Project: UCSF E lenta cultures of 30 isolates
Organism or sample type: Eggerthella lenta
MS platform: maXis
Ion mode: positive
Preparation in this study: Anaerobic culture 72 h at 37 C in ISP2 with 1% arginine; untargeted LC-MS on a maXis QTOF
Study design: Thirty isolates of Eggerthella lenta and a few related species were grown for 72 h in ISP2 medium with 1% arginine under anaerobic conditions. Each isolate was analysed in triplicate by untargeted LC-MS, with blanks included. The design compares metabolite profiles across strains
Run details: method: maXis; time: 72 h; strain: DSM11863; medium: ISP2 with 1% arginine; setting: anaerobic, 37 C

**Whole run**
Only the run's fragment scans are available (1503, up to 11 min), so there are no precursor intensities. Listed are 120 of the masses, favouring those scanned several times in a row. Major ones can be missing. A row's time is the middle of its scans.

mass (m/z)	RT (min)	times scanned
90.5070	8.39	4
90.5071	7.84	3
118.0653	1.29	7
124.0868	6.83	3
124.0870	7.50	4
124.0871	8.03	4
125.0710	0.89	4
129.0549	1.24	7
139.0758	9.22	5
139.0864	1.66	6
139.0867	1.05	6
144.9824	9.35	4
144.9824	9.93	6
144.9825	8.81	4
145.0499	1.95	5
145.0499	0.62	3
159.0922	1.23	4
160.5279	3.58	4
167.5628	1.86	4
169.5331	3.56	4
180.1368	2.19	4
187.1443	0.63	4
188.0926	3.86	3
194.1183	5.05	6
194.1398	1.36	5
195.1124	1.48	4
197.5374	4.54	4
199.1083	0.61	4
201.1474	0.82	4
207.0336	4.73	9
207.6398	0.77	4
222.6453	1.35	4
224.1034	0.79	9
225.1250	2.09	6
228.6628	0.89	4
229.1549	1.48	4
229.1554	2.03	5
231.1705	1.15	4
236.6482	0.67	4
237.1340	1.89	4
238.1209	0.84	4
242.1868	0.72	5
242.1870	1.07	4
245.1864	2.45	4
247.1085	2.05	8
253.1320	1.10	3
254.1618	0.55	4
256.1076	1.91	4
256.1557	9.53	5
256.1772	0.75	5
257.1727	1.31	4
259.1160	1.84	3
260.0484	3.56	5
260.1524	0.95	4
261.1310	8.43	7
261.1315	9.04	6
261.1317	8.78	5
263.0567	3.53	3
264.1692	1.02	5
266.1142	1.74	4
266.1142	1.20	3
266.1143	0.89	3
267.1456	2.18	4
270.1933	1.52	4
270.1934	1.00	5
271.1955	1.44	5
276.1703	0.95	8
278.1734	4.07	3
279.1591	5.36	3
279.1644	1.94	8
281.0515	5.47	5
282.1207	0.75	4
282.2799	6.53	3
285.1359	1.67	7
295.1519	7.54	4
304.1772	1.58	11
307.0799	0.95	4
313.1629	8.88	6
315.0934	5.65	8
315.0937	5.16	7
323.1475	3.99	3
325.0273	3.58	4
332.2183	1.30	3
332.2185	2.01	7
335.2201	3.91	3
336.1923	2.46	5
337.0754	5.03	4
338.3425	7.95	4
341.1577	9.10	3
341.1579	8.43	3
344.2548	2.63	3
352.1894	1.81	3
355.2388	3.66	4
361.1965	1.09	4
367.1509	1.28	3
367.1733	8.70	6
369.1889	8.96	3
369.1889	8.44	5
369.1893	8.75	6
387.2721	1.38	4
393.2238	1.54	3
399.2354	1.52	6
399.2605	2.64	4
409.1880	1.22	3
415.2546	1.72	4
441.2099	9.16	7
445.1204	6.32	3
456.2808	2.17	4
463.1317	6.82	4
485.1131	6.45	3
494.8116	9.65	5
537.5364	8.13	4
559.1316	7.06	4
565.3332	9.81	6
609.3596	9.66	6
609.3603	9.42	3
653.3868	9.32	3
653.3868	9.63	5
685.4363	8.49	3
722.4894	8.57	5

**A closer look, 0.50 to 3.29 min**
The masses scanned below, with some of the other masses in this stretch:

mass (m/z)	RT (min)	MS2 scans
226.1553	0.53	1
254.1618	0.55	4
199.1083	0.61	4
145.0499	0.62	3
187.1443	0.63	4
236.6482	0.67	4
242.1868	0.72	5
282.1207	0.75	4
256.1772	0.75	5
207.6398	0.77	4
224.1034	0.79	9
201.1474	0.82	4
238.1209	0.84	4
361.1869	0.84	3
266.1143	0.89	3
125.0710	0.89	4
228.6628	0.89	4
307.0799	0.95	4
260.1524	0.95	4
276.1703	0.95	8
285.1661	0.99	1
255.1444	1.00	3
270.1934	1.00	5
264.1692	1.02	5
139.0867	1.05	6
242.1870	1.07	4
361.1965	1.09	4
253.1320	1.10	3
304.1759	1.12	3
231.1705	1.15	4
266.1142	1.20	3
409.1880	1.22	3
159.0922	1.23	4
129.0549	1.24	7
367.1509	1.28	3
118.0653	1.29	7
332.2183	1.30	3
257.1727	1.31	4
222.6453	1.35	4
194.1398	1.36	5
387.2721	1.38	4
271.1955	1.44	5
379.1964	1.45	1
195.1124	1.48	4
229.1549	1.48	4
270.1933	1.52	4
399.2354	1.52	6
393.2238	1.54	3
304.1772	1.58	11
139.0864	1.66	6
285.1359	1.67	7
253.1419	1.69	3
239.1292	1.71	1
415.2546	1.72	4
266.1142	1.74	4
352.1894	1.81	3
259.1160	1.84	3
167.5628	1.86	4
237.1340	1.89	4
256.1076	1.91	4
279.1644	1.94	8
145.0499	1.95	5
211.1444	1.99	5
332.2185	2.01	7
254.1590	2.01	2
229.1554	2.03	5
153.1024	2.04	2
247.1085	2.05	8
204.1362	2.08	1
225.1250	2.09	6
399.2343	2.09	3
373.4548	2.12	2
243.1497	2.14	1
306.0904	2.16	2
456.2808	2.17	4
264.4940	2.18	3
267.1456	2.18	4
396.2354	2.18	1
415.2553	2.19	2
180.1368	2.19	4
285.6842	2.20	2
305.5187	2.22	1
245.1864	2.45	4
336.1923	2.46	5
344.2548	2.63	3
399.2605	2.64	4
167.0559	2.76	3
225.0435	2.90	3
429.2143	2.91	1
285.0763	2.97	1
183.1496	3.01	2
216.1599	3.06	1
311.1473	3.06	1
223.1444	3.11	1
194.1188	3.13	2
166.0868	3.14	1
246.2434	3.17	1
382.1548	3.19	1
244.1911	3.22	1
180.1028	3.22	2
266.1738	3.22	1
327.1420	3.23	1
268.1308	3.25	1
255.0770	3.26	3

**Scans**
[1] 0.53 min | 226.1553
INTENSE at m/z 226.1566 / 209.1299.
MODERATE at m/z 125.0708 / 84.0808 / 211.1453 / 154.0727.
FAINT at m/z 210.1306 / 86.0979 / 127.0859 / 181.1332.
Ion C11H20N3O2+, likely [M+H]+ of C11H19N3O2; structure open. (p = 0.91).
Assigned peaks:
  84.0808 C5H10N+
  125.0708 C6H9N2O+
  127.0859 C6H11N2O+ loss of C5H9NO
  181.1332 C10H17N2O+ loss of CH3NO
  209.1299 C11H17N2O2+ loss of NH3
  226.1566 precursor
Possible structures for C11H19N3O2 [M+H]+ (probability):
  NCCCCC1NC(=O)C2CCCN2C1=O (0.37)
  other (0.63)

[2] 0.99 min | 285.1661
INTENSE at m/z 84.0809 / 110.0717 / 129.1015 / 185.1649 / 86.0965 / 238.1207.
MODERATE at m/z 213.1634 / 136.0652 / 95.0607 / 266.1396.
Low-mass fragments fit 86.0965 C5H12N+, 84.0809 C5H10N+. No formula scored well. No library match.

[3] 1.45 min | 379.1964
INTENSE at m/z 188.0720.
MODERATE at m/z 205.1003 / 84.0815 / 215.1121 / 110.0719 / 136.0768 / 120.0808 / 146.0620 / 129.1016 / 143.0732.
Low-mass fragments fit 136.0768 C8H10NO+, 120.0808 C8H10N+, 84.0815 C5H10N+. No formula scored well. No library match.

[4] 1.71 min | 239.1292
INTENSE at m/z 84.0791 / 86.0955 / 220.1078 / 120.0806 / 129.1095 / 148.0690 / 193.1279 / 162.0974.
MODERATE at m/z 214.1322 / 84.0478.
Low-mass fragments fit 120.0806 C8H10N+. No formula scored well. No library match.

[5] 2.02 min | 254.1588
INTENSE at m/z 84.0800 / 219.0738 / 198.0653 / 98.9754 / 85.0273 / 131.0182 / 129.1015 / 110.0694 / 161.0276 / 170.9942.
No formula scored well. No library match.

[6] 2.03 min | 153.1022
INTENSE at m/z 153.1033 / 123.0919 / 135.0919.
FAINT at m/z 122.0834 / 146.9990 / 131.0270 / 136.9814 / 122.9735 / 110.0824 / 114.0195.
Ion C8H13N2O+, likely [M+H]+ of C8H12N2O; structure open. (p = 0.93). Likely class: Diazines. A better scan would help confirm this.
Assigned peaks:
  122.0834 C7H10N2+•
  123.0919 C7H11N2+ loss of CH2O
  135.0919 C8H11N2+ loss of H2O
  153.1033 precursor
Possible structures for C8H12N2O [M+H]+ (probability):
  2-(3,6-dimethylpyrazin-2-yl)ethanol, Cc1cnc(C)c(CCO)n1 (0.18)
  Cc1cnc(CCO)c(C)n1 (in silico) (0.05)
  2-(5,6-dimethylpyrazin-2-yl)ethanol, Cc1ncc(CCO)nc1C (0.03)
  other (0.74)

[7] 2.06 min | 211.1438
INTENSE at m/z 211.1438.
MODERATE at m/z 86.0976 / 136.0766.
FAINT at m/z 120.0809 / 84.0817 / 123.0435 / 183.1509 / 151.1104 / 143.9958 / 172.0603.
Ion formula C11H19N2O2+; adduct and structure open. A better scan would help confirm this.

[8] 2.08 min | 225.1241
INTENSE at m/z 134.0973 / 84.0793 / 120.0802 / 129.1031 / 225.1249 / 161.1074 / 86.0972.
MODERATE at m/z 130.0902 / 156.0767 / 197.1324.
Ion C11H17N2O3+, likely [M+H]+ of C11H16N2O3; structure open. A better scan would help confirm this. (p = 0.77).
Assigned peaks:
  86.0972 C5H12N+
  120.0802 C8H10N+
  129.1031 C6H13N2O+ loss of C5H4O2
  134.0973 C9H12N+ loss of C2H5NO3
  161.1074 C10H13N2+ loss of CH2O2 + H2O
  225.1249 precursor

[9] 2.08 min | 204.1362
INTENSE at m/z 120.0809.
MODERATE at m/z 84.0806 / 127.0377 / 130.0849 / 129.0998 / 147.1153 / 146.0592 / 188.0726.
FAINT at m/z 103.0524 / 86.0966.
Best ion formula, uncertain: C8H18N3O3+. May be an in-source fragment.

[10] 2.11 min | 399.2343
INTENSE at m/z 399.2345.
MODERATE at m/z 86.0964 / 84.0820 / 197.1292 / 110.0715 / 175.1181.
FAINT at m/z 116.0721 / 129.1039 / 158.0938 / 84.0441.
Ion C17H31N6O5+, likely [M+H]+ of C17H30N6O5; structure open. A better scan would help confirm this. (p = 0.84).
Assigned peaks:
  84.0441 C4H6NO+
  86.0964 C5H12N+
  110.0715 C5H8N3+
  197.1292 C10H17N2O2+
  399.2345 precursor
Possible structures for C17H30N6O5 [M+H]+ (probability):
  CC(C)CC(NC(=O)C1CCC(=O)N1)C(=O)NC(CCCN=C(N)N)C(=O)O (0.12)
  Pyroglutamylisoleucylarginine, CCC(C)C(NC(=O)C1CCC(=O)N1)C(=O)NC(CCCN=C(N)N)C(=O)O (0.04)
  other (0.84)

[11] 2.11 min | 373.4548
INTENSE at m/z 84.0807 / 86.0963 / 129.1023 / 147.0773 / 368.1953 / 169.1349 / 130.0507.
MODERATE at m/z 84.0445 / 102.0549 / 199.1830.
Low-mass fragments fit 169.1349 C9H17N2O+, 130.0507 C5H8NO3+, 102.0549 C4H8NO2+, 86.0963 C5H12N+, 84.0807 C5H10N+, 84.0445 C4H6NO+. No formula scored well. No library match.

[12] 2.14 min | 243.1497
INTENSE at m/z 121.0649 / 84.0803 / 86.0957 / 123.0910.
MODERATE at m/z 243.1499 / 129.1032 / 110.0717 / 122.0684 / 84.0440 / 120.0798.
Best ion formula, uncertain: C15H19N2O+. A better scan would help confirm this. (p = 0.83).
Assigned peaks:
  84.0440 C4H6NO+
  84.0803 C5H10N+
  86.0957 C5H12N+
  121.0649 C8H9O+
  123.0910 C7H11N2+
  129.1032 C6H13N2O+
  243.1499 precursor

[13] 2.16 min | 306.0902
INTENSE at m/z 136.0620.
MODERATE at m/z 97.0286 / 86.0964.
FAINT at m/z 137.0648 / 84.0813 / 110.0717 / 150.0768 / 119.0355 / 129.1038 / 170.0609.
Low-mass fragments fit 86.0964 C5H12N+, 84.0813 C5H10N+. No formula scored well. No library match.

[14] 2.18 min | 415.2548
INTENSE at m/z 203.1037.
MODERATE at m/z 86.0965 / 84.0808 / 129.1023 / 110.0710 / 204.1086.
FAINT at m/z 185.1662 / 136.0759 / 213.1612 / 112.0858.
Best ion formula, uncertain: C19H35N4O6+. A better scan would help confirm this. (p = 0.72).
Assigned peaks:
  84.0808 C5H10N+
  86.0965 C5H12N+
  110.0710 C5H8N3+
  129.1023 C6H13N2O+
  136.0759 C8H10NO+
  185.1662 C10H21N2O+
  203.1037 C8H15N2O4+
  213.1612 C11H21N2O2+

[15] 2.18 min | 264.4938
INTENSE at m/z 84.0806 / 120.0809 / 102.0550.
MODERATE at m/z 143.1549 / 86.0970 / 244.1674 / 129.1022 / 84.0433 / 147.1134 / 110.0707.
No formula scored well. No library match.

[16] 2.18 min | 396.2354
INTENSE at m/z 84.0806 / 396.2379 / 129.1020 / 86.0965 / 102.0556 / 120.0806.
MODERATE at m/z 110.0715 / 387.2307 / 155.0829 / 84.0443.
Low-mass fragments fit 120.0806 C8H10N+, 102.0556 C4H8NO2+, 86.0965 C5H12N+, 84.0806 C5H10N+, 84.0443 C4H6NO+. No formula scored well. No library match.

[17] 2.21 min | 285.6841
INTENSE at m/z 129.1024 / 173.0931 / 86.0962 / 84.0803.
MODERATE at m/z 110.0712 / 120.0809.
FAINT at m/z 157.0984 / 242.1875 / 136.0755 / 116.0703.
Low-mass fragments fit 84.0803 C5H10N+. No formula scored well. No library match.

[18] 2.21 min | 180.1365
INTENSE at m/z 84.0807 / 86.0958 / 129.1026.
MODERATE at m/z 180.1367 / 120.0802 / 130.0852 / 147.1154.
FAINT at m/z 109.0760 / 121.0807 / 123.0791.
Low-mass fragments fit 120.0802 C8H10N+, 109.0760 C6H9N2+, 86.0958 C5H12N+, 84.0807 C5H10N+. No formula scored well. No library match.

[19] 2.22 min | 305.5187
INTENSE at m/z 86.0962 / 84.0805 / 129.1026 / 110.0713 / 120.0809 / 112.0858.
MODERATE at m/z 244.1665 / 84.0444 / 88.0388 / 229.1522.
Low-mass fragments fit 88.0388 C3H6NO2+, 86.0962 C5H12N+, 84.0805 C5H10N+, 84.0444 C4H6NO+. No formula scored well. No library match.

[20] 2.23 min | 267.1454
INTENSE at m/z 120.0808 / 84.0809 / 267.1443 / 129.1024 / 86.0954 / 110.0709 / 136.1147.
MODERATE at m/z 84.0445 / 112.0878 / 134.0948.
Best ion formula, uncertain: C12H19N4O3+. A better scan would help confirm this. (p = 0.75).
Assigned peaks:
  84.0445 C4H6NO+
  84.0809 C5H10N+
  110.0709 C5H8N3+
  112.0878 C5H10N3+
  120.0808 C8H10N+
  129.1024 C6H13N2O+
  267.1443 precursor

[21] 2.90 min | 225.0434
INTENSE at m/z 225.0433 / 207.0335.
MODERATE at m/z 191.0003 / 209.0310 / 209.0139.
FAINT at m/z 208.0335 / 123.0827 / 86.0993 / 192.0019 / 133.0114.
Losses from the precursor: H2O to 207.0335. No formula scored well. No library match.

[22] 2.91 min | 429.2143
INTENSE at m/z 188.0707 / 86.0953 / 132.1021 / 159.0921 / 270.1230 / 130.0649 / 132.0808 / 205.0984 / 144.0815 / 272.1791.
Ion C22H29N4O5+, likely [M+H]+ of C22H28N4O5; structure open. (p = 0.83).
Assigned peaks:
  130.0649 C9H8N+
  132.0808 C9H10N+
  132.1021 C6H14NO2+
  144.0815 C10H10N+
  159.0921 C10H11N2+
  188.0707 C11H10NO2+
  205.0984 C11H13N2O2+
  270.1230 C15H16N3O2+
  272.1791 C18H24O2+•

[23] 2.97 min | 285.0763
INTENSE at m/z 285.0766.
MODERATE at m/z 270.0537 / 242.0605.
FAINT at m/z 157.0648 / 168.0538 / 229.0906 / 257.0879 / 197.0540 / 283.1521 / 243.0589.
Ion formula C16H13O5+; adduct and structure open.

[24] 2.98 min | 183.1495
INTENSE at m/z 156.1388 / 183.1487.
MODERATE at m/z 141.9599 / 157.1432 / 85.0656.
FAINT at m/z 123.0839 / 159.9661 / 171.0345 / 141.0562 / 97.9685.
Ion C10H19N2O+, likely [M+H]+ of C10H18N2O; structure open. A better scan would help confirm this. (p = 0.92).
Assigned peaks:
  85.0656 C5H9O+ loss of C5H10N2
  156.1388 C9H18NO+ loss of HCN
  183.1487 precursor

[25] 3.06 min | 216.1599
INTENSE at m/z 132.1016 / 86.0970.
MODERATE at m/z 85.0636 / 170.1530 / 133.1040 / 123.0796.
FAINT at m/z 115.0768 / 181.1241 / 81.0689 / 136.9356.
Ion C11H22NO3+, likely [M+H]+ of C11H21NO3; structure open. A better scan would help confirm this. (p = 0.78).
Assigned peaks:
  86.0970 C5H12N+
  132.1016 C6H14NO2+ loss of C5H8O

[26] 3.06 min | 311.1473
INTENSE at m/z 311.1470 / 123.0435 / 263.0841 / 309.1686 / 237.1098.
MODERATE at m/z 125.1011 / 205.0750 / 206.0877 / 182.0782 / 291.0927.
Best ion formula, uncertain: C14H24NaO6+. A better scan would help confirm this. Much of the strong signal is not assigned to this ion.

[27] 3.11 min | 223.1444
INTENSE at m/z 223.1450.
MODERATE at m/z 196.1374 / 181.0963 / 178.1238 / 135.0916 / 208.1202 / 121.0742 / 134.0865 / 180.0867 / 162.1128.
Best ion formula, uncertain: C12H19N2O2+.

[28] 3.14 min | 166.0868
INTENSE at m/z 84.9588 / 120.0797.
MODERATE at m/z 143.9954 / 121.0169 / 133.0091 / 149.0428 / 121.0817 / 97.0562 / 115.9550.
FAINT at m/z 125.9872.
Best ion formula, uncertain: C9H12NO2+. Much of the strong signal is not assigned to this ion.

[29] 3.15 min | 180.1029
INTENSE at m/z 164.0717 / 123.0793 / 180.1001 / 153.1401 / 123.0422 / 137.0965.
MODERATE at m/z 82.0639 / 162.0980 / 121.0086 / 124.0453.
Losses from the precursor: HNCO to 137.0965. No formula scored well. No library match.

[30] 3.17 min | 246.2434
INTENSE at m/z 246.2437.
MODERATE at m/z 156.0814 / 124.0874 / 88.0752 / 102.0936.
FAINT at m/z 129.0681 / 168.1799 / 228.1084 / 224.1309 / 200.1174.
Best ion formula, uncertain: C14H32NO2+.

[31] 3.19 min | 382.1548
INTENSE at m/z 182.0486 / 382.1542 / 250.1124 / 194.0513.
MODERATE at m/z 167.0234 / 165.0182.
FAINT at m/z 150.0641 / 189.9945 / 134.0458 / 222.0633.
Ion C16H24N5O4S+, likely [M+H]+ of C16H23N5O4S; structure open. (p = 0.74). Likely class: Purine nucleosides.
Assigned peaks:
  165.0182 C8H5O4+
  182.0486 C5H12NO4S+
  194.0513 C9H10N2OS+•
  222.0633 C8H8N5O3+
  250.1124 C11H16N5S+
  382.1542 precursor
Possible structures for C16H23N5O4S [M+H]+ (probability):
  CSc1nc(NCC=C(C)C)c2ncn(C3OC(CO)C(O)C3O)c2n1 (0.38)
  CSc1nc2c(NCC=C(C)C)ncnc2n1C1OC(CO)C(O)C1O (0.06)
  C=C(C)CCNc1nc(SC)nc2c1ncn2C1OC(CO)C(O)C1O (0.04)
  other (0.52)

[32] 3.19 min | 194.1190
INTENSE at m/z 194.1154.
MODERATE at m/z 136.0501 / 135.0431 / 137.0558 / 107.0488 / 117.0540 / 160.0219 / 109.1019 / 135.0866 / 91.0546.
Low-mass fragments fit 109.1019 C8H13+, 91.0546 C7H7+. No formula scored well. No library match.

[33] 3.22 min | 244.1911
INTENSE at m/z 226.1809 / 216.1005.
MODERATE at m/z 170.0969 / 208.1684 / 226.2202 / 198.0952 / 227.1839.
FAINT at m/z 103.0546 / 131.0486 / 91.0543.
Ion C13H26NO3+, likely [M+H]+ of C13H25NO3; structure open.

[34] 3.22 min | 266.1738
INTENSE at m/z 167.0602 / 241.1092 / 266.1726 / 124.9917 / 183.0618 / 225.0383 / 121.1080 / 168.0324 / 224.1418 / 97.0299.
Appears at about the same time as scan 33, and together they fit one molecule, C13H25NO3, as [M+H]+ there and [M+Na]+ here. That would make the ion C13H25NNaO3+.

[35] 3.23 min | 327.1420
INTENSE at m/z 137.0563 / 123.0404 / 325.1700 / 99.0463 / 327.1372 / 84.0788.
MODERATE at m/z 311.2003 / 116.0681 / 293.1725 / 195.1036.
Best ion formula, uncertain: C14H24NaO7+. This spectrum alone may not be enough to confirm it. Much of the strong signal is not assigned to this ion.

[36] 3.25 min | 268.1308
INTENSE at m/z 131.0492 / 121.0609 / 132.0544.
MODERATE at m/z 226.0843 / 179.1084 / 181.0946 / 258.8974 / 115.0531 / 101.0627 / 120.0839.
[M+Na]+ of C15H19NO2; best candidate, uncertain: Tasimelteon, CCC(=O)NCC1CC1c1cccc2c1CCO2.

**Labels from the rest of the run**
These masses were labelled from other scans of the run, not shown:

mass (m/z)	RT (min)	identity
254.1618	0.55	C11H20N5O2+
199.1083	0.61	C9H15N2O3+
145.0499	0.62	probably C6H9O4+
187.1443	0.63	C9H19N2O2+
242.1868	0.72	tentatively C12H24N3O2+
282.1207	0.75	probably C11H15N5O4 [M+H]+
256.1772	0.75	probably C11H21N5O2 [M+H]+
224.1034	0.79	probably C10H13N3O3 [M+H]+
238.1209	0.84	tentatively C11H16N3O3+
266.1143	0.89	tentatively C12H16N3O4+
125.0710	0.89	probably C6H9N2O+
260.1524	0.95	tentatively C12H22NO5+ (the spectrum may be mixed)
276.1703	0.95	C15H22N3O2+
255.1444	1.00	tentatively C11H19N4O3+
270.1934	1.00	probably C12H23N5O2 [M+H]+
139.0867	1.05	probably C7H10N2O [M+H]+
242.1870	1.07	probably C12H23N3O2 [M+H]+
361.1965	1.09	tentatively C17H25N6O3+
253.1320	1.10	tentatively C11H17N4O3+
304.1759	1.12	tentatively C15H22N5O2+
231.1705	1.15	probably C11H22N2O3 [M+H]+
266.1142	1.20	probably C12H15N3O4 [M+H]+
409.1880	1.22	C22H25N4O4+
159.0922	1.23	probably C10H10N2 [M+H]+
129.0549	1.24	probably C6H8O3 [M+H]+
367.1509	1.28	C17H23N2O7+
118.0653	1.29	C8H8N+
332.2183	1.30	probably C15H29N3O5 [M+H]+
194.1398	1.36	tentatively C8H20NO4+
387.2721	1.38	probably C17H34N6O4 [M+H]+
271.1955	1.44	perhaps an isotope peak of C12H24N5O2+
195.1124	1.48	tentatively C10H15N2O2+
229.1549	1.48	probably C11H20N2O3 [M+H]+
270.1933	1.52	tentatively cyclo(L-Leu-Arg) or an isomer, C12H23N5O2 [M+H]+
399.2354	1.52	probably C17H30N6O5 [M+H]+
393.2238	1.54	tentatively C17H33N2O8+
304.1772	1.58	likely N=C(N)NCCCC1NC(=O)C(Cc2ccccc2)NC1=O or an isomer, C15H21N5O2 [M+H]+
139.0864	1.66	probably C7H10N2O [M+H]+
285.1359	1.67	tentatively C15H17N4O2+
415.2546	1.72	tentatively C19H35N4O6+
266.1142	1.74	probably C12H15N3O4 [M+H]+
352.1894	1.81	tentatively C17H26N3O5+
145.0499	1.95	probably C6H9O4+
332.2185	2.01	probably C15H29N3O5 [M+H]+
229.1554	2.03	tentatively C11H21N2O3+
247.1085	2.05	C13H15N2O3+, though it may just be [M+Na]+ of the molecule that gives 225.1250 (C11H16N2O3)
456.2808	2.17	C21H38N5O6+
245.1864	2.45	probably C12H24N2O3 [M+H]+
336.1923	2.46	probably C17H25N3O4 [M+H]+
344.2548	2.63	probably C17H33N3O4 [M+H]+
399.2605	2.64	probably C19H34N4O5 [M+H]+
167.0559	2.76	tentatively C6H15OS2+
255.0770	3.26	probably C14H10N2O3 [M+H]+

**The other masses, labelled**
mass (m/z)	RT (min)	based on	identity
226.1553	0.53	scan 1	probably C11H19N3O2 [M+H]+
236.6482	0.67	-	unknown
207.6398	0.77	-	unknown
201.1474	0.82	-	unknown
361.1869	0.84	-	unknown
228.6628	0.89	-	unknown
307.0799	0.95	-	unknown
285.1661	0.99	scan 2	unknown
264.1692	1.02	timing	probably [M+Na]+ of the molecule that gives 242.1870 (C12H23N3O2)
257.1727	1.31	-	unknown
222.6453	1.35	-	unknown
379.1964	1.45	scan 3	unknown
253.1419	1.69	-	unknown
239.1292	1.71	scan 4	unknown
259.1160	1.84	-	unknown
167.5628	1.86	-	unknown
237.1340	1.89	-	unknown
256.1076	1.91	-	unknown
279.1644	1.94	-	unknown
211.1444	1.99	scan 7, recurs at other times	probably C11H19N2O2+ (perhaps background, or a peak's tail)
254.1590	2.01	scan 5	unknown
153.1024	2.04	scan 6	probably C8H12N2O [M+H]+
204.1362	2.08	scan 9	tentatively C8H18N3O3+
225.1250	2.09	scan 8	probably C11H16N2O3 [M+H]+
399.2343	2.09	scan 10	probably C17H30N6O5 [M+H]+
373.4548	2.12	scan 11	unknown
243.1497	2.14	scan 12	tentatively C15H19N2O+
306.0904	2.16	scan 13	unknown
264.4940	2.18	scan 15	unknown
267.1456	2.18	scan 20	tentatively C12H19N4O3+
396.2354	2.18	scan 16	unknown
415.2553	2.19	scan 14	tentatively C19H35N4O6+
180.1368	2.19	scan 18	unknown
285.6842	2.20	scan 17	unknown
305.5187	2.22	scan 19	unknown
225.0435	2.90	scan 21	unknown
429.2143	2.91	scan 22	probably C22H28N4O5 [M+H]+
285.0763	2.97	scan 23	probably C16H13O5+
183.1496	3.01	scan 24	probably C10H18N2O [M+H]+
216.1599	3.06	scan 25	probably C11H21NO3 [M+H]+
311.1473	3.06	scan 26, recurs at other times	tentatively C14H24NaO6+ (the spectrum may be mixed) (perhaps background, or a peak's tail)
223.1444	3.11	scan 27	tentatively C12H19N2O2+
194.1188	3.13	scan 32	unknown
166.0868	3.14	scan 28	tentatively C9H12NO2+ (the spectrum may be mixed)
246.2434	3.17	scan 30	tentatively C14H32NO2+
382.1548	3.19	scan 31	probably C16H23N5O4S [M+H]+
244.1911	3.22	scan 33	probably C13H25NO3 [M+H]+
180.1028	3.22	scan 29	unknown
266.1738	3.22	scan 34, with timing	probably [M+Na]+ of the molecule that gives 244.1911 (C13H25NO3)
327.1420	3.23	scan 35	tentatively C14H24NaO7+ (the spectrum may be mixed)
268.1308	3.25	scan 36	tentatively Tasimelteon, C15H19NO2 [M+Na]+

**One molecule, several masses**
- At 1.07 min, 2 masses probably come from one molecule, C12H23N3O2: 242.1870 [M+H]+ and 264.1692 [M+Na]+.
- At 3.22 min, 2 masses probably come from one molecule, C13H25NO3: 244.1911 [M+H]+ and 266.1738 [M+Na]+.